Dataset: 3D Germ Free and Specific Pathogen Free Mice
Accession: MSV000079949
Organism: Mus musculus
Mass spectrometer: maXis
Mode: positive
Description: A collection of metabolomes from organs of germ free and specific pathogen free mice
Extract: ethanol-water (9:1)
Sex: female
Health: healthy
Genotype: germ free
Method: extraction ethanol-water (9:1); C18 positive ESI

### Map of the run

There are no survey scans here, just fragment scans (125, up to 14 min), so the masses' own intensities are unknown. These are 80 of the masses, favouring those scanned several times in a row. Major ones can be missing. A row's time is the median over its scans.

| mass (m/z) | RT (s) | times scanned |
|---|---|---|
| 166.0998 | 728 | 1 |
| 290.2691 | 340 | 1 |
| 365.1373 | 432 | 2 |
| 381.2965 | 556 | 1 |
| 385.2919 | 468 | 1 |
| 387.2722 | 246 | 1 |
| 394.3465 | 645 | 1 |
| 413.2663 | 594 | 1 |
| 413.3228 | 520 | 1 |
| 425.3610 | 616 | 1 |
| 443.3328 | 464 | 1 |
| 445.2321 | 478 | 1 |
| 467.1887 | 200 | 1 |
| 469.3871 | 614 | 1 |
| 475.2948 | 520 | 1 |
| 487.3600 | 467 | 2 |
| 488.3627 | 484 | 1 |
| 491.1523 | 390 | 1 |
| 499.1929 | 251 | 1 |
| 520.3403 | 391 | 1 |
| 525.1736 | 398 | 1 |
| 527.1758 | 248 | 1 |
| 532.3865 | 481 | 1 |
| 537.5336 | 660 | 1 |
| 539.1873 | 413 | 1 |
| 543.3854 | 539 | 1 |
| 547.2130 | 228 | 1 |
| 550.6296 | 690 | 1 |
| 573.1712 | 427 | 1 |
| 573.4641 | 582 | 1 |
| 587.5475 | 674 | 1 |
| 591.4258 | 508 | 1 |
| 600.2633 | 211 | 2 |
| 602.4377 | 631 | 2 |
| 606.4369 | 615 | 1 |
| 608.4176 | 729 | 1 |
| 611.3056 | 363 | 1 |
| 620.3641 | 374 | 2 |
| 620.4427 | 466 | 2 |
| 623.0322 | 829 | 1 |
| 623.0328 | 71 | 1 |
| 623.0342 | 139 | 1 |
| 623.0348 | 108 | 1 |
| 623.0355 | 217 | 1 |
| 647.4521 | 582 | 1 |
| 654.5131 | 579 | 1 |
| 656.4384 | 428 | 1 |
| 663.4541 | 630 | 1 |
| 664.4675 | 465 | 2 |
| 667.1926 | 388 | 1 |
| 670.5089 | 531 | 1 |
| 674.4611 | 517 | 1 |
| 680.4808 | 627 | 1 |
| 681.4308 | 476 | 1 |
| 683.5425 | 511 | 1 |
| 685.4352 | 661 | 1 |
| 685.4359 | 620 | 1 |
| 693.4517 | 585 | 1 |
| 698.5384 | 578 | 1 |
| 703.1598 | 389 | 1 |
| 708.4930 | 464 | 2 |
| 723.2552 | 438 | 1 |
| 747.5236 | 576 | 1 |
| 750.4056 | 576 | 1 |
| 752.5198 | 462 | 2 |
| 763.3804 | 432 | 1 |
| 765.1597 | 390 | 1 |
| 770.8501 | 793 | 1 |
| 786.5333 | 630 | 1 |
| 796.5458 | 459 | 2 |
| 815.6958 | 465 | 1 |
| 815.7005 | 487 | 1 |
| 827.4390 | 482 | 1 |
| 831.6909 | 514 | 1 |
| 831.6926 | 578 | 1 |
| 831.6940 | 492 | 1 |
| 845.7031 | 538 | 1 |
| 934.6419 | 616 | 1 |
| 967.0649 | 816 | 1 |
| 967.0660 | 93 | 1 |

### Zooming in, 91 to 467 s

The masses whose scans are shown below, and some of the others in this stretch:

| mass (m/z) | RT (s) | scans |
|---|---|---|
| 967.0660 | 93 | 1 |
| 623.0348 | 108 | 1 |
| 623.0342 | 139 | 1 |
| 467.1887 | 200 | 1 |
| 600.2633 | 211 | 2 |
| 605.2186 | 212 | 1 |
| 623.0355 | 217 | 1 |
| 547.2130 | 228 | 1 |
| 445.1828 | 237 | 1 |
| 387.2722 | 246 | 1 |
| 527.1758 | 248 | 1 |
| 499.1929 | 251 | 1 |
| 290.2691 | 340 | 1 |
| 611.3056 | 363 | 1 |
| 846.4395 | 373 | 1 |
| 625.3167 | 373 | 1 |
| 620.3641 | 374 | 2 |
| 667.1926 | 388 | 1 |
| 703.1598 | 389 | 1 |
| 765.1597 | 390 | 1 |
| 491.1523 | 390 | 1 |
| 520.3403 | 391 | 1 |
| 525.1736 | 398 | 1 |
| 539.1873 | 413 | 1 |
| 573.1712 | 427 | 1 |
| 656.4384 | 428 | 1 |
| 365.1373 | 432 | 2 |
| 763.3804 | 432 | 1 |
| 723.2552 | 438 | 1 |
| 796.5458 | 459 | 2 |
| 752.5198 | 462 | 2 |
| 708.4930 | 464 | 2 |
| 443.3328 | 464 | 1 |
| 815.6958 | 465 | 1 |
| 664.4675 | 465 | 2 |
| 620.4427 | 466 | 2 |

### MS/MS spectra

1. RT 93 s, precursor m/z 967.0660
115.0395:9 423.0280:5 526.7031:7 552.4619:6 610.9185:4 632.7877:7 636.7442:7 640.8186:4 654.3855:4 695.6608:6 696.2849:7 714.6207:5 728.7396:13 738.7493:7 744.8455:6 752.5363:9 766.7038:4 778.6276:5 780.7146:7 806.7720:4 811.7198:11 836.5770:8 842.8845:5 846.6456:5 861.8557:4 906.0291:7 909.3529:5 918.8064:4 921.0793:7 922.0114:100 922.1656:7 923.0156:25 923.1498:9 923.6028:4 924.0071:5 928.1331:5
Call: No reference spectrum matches. No confident formula. Losses from the precursor: C2H7N to 922.0114. Low-mass fragments fit 115.0395 C5H7O3+.

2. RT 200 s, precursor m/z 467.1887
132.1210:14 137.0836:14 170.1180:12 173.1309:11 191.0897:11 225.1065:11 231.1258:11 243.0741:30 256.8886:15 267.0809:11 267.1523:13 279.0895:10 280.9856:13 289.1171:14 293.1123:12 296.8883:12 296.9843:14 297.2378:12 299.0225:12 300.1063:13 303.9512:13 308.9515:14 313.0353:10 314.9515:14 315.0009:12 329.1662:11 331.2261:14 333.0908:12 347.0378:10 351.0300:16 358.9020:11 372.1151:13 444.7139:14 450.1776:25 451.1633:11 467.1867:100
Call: Ion formula probably C21H32NaO10+. A better scan would help confirm this. Much of the strong signal is not assigned to this ion.

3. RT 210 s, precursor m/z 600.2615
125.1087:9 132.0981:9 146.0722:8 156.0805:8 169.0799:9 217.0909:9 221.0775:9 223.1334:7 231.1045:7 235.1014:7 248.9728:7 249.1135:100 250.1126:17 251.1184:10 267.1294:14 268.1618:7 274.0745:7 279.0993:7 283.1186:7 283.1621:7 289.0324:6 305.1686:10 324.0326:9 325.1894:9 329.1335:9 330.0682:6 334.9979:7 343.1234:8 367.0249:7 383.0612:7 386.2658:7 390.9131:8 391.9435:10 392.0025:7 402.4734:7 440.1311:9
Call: Likely formula C28H38O13 ([M+NH4]+, ion C28H42NO13+). A better scan would help confirm this.
Possible structures for C28H38O13 [M+NH4]+ (probability):
  Lyoniresinol 9'-glucoside, COc1cc(C2c3c(cc(OC)c(O)c3OC)CC(CO)C2COC2OC(CO)C(O)C(O)C2O)cc(OC)c1O (27%)
  COc1cc(C2c3cc(OC)c(OC4OC(CO)C(O)C(O)C4O)c(OC)c3CC(CO)C2CO)cc(OC)c1O (5%)
  COc1cc(C2c3cc(OC)c(O)c(OC)c3CC(CO)C2COC2OC(CO)C(O)C(O)C2O)cc(OC)c1O (4%)
  COc1cc(C2c3cc(OC)c(OC)c(O)c3CC(CO)C2CO)cc(OC)c1OC1OC(CO)C(O)C(O)C1O (4%)
  5,5'-Dimethoxylariciresinol 4-O-glucoside, COc1cc(CC2COC(c3cc(OC)c(OC4OC(CO)C(O)C(O)C4O)c(OC)c3)C2CO)cc(OC)c1O (4%)
  something else (56%)
Peak assignments:
  383.0612: C16H15O11+
  343.1234: C12H23O11+
  330.0682: C9H16NO12+
  329.1335: C26H17+
  283.1186: C14H19O6+
  249.1135: C14H17O4+
  223.1334: C13H19O3+
  156.0805: C11H10N+

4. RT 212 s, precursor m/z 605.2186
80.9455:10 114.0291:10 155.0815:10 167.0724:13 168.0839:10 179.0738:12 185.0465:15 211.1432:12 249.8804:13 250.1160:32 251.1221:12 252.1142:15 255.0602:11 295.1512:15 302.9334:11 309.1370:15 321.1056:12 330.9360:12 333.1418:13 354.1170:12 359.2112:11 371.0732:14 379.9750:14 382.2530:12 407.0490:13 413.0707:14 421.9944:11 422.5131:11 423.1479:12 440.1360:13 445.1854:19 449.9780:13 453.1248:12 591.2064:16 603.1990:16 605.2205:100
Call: Appears at about the same time as scan 3, and the two masses fit one molecule, C28H38O13, as [M+NH4]+ there and [M+Na]+ here. The ion is then C28H38NaO13+.

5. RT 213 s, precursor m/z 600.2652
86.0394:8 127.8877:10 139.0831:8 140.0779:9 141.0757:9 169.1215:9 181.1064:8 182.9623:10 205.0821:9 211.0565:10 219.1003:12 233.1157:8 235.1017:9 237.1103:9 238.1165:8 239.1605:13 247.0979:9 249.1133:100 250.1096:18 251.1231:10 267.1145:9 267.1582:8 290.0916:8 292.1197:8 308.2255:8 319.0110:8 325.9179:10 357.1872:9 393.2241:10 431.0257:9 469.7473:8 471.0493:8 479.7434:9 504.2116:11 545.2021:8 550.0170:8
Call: Tentatively Lyoniresinol 9'-glucoside, COc1cc(C2c3c(cc(OC)c(O)c3OC)CC(CO)C2COC2OC(CO)C(O)C(O)C2O)cc(OC)c1O or a related isomer (C28H38O13, [M+NH4]+). A better scan would help confirm this.
Peak assignments:
  292.1197: C15H18NO5+
  267.1582: C15H23O4+
  249.1133: C14H17O4+
  247.0979: C14H15O4+
  219.1003: C13H15O3+
  181.1064: C7H17O5+
  169.1215: C10H17O2+

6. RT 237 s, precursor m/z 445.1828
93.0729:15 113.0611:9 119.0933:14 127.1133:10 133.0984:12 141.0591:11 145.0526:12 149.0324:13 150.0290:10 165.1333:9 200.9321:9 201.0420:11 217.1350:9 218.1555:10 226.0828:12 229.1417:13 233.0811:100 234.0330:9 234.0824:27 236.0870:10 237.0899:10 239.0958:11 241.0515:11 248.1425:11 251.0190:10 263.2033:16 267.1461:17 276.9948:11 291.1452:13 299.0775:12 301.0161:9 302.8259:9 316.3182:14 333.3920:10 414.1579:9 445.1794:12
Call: Ion formula probably C22H30NaO8+. A better scan would help confirm this.

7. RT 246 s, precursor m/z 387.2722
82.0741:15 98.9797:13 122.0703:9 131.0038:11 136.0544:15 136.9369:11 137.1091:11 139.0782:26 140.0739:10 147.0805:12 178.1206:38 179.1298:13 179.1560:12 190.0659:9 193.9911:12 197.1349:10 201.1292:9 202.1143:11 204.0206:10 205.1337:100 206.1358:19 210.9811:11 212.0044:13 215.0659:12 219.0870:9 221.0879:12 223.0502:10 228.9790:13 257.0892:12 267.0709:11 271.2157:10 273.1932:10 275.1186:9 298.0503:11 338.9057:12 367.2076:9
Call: Composition C20H36N4NaO2+; not identified further. A better scan would help confirm this.

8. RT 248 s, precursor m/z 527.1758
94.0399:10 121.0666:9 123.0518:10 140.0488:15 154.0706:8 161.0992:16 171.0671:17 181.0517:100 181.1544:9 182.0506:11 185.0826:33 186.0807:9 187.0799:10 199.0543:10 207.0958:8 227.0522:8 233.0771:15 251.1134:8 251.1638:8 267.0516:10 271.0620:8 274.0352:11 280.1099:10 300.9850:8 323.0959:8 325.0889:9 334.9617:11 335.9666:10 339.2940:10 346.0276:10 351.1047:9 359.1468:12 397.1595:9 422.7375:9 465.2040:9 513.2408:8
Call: Composition C24H31O13+; not identified further. A better scan would help confirm this. Much of the strong signal is not assigned to this ion.

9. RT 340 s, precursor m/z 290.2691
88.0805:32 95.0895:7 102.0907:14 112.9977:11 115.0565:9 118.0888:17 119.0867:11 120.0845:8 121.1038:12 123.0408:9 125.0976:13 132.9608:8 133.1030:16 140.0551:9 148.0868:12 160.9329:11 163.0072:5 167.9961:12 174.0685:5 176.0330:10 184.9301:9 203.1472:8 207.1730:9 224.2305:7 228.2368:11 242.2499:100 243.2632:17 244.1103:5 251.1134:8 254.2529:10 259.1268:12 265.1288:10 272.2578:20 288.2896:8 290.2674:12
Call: Ion formula probably C16H36NO3+.

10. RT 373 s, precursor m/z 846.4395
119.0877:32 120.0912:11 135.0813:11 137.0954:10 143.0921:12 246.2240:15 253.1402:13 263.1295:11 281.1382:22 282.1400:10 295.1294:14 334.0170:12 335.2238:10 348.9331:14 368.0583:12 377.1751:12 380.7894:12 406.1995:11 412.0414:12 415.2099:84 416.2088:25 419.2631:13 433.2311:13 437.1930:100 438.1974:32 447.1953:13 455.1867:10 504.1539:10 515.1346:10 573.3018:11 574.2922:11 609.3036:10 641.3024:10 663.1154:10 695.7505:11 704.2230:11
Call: Ion formula probably C48H64NO12+. Another ion of the same compound would help confirm this.

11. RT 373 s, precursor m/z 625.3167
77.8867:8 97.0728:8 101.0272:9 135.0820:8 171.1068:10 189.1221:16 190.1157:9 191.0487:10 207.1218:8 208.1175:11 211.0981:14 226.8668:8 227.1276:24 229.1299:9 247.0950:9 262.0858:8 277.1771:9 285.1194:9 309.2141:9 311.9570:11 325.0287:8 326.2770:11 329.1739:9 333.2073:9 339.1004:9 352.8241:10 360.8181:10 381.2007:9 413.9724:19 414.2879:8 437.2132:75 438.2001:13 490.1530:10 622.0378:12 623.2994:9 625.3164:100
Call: Ion formula probably C30H50NaO12+. Another ion of the same compound would help confirm this.

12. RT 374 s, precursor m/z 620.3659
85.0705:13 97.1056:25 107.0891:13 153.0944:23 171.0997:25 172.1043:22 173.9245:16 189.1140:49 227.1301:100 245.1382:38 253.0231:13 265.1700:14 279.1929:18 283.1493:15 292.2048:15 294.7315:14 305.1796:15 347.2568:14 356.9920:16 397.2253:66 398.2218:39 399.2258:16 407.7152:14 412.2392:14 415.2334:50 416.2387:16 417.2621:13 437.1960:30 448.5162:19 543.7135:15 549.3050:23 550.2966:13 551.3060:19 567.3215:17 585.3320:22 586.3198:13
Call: Ion formula probably C30H54NO12+. A better scan would help confirm this.

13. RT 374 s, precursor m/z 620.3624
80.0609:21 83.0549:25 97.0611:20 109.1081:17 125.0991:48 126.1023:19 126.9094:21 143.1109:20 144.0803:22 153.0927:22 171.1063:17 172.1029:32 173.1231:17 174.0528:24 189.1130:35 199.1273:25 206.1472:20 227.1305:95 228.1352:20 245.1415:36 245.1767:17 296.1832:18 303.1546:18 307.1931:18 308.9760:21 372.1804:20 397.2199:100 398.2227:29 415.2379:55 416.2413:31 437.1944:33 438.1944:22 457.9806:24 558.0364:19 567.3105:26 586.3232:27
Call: Ion formula probably C30H54NO12+.

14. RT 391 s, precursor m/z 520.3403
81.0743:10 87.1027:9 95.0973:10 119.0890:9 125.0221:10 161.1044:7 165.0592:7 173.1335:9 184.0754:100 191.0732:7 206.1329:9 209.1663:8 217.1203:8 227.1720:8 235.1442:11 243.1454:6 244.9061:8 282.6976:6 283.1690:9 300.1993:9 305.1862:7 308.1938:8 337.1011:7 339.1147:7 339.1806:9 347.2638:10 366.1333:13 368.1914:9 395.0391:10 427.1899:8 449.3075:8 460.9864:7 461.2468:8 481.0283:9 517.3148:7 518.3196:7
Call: A weak lead: LPC 18:2, C26H50NO7P, [M+H]+.
Peak assignments:
  305.1862: C15H30O4P+
  283.1690: C19H23O2+
  184.0754: C12H10NO+
  173.1335: C13H17+

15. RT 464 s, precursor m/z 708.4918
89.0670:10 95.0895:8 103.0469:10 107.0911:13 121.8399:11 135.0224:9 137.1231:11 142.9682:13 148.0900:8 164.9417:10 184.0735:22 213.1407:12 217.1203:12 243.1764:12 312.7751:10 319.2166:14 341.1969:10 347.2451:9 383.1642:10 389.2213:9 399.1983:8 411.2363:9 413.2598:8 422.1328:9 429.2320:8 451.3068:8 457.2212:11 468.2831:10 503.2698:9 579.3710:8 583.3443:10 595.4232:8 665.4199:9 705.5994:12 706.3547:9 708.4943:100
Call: [M+H]+ of PC O-32:6, C40H70NO7P (rule-based lipid annotation).
Peak assignments:
  708.4943: C40H71NO7P+ precursor
  579.3710: C32H54NO6P+•
  457.2212: C22H36NO7P+•
  347.2451: C21H33NO3+•
  184.0735: C5H15NO4P+

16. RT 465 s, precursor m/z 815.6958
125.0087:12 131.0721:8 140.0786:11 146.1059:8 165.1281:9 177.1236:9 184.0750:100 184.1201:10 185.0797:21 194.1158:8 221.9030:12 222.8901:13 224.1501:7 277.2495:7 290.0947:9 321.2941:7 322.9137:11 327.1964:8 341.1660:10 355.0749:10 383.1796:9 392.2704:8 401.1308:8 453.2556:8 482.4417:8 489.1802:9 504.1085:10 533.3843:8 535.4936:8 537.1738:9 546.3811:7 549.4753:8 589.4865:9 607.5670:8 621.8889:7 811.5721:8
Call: A weak lead: SM 42:1;O2, C47H95N2O6P, [M+H]+. A better scan would help confirm this.
Peak assignments:
  549.4753: C30H66N2O4P+
  535.4936: C30H68N2O3P+
  277.2495: C14H33N2O3+
  184.0750: C12H10NO+
  177.1236: C7H17N2O3+
  165.1281: C11H17O+

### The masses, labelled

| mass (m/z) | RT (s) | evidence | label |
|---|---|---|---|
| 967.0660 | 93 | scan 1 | not assigned |
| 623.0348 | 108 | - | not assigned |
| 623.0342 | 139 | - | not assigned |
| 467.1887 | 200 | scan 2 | tentatively C21H32NaO10+ (the spectrum may be mixed) |
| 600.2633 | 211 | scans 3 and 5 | tentatively Lyoniresinol 9'-glucoside or an isomer, C28H38O13 [M+NH4]+ |
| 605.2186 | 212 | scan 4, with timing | probably [M+Na]+ of the molecule that gives 600.2633 (tentatively Lyoniresinol 9'-glucoside or an isomer) |
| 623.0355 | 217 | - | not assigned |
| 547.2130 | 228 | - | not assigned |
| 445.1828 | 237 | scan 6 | tentatively C22H30NaO8+ |
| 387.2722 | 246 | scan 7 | probably C20H36N4NaO2+ |
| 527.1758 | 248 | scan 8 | probably C24H31O13+ (the spectrum may be mixed) |
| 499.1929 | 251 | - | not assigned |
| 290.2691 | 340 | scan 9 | tentatively C16H36NO3+ |
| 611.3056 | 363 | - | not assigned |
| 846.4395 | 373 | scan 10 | tentatively C48H64NO12+ |
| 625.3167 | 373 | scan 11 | tentatively C30H50NaO12+ |
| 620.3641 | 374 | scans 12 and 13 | tentatively C30H54NO12+ |
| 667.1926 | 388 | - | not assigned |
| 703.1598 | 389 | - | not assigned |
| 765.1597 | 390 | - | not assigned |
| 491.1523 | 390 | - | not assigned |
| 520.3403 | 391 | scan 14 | tentatively LPC 18:2, C26H50NO7P [M+H]+ |
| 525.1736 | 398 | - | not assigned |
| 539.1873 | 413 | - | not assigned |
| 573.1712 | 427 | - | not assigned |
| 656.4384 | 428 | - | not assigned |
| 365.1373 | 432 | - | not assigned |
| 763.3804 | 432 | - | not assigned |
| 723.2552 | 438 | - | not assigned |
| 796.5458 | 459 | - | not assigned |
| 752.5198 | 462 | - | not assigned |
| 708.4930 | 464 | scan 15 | PC O-32:6, C40H70NO7P [M+H]+ |
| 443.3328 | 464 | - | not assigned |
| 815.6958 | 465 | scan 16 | tentatively SM 42:1;O2, C47H95N2O6P [M+H]+ |
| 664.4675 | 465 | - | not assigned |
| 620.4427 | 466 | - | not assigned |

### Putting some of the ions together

- At 211 s, 2 masses probably come from one molecule, tentatively Lyoniresinol 9'-glucoside or an isomer (C28H38O13): 600.2633 [M+NH4]+ and 605.2186 [M+Na]+.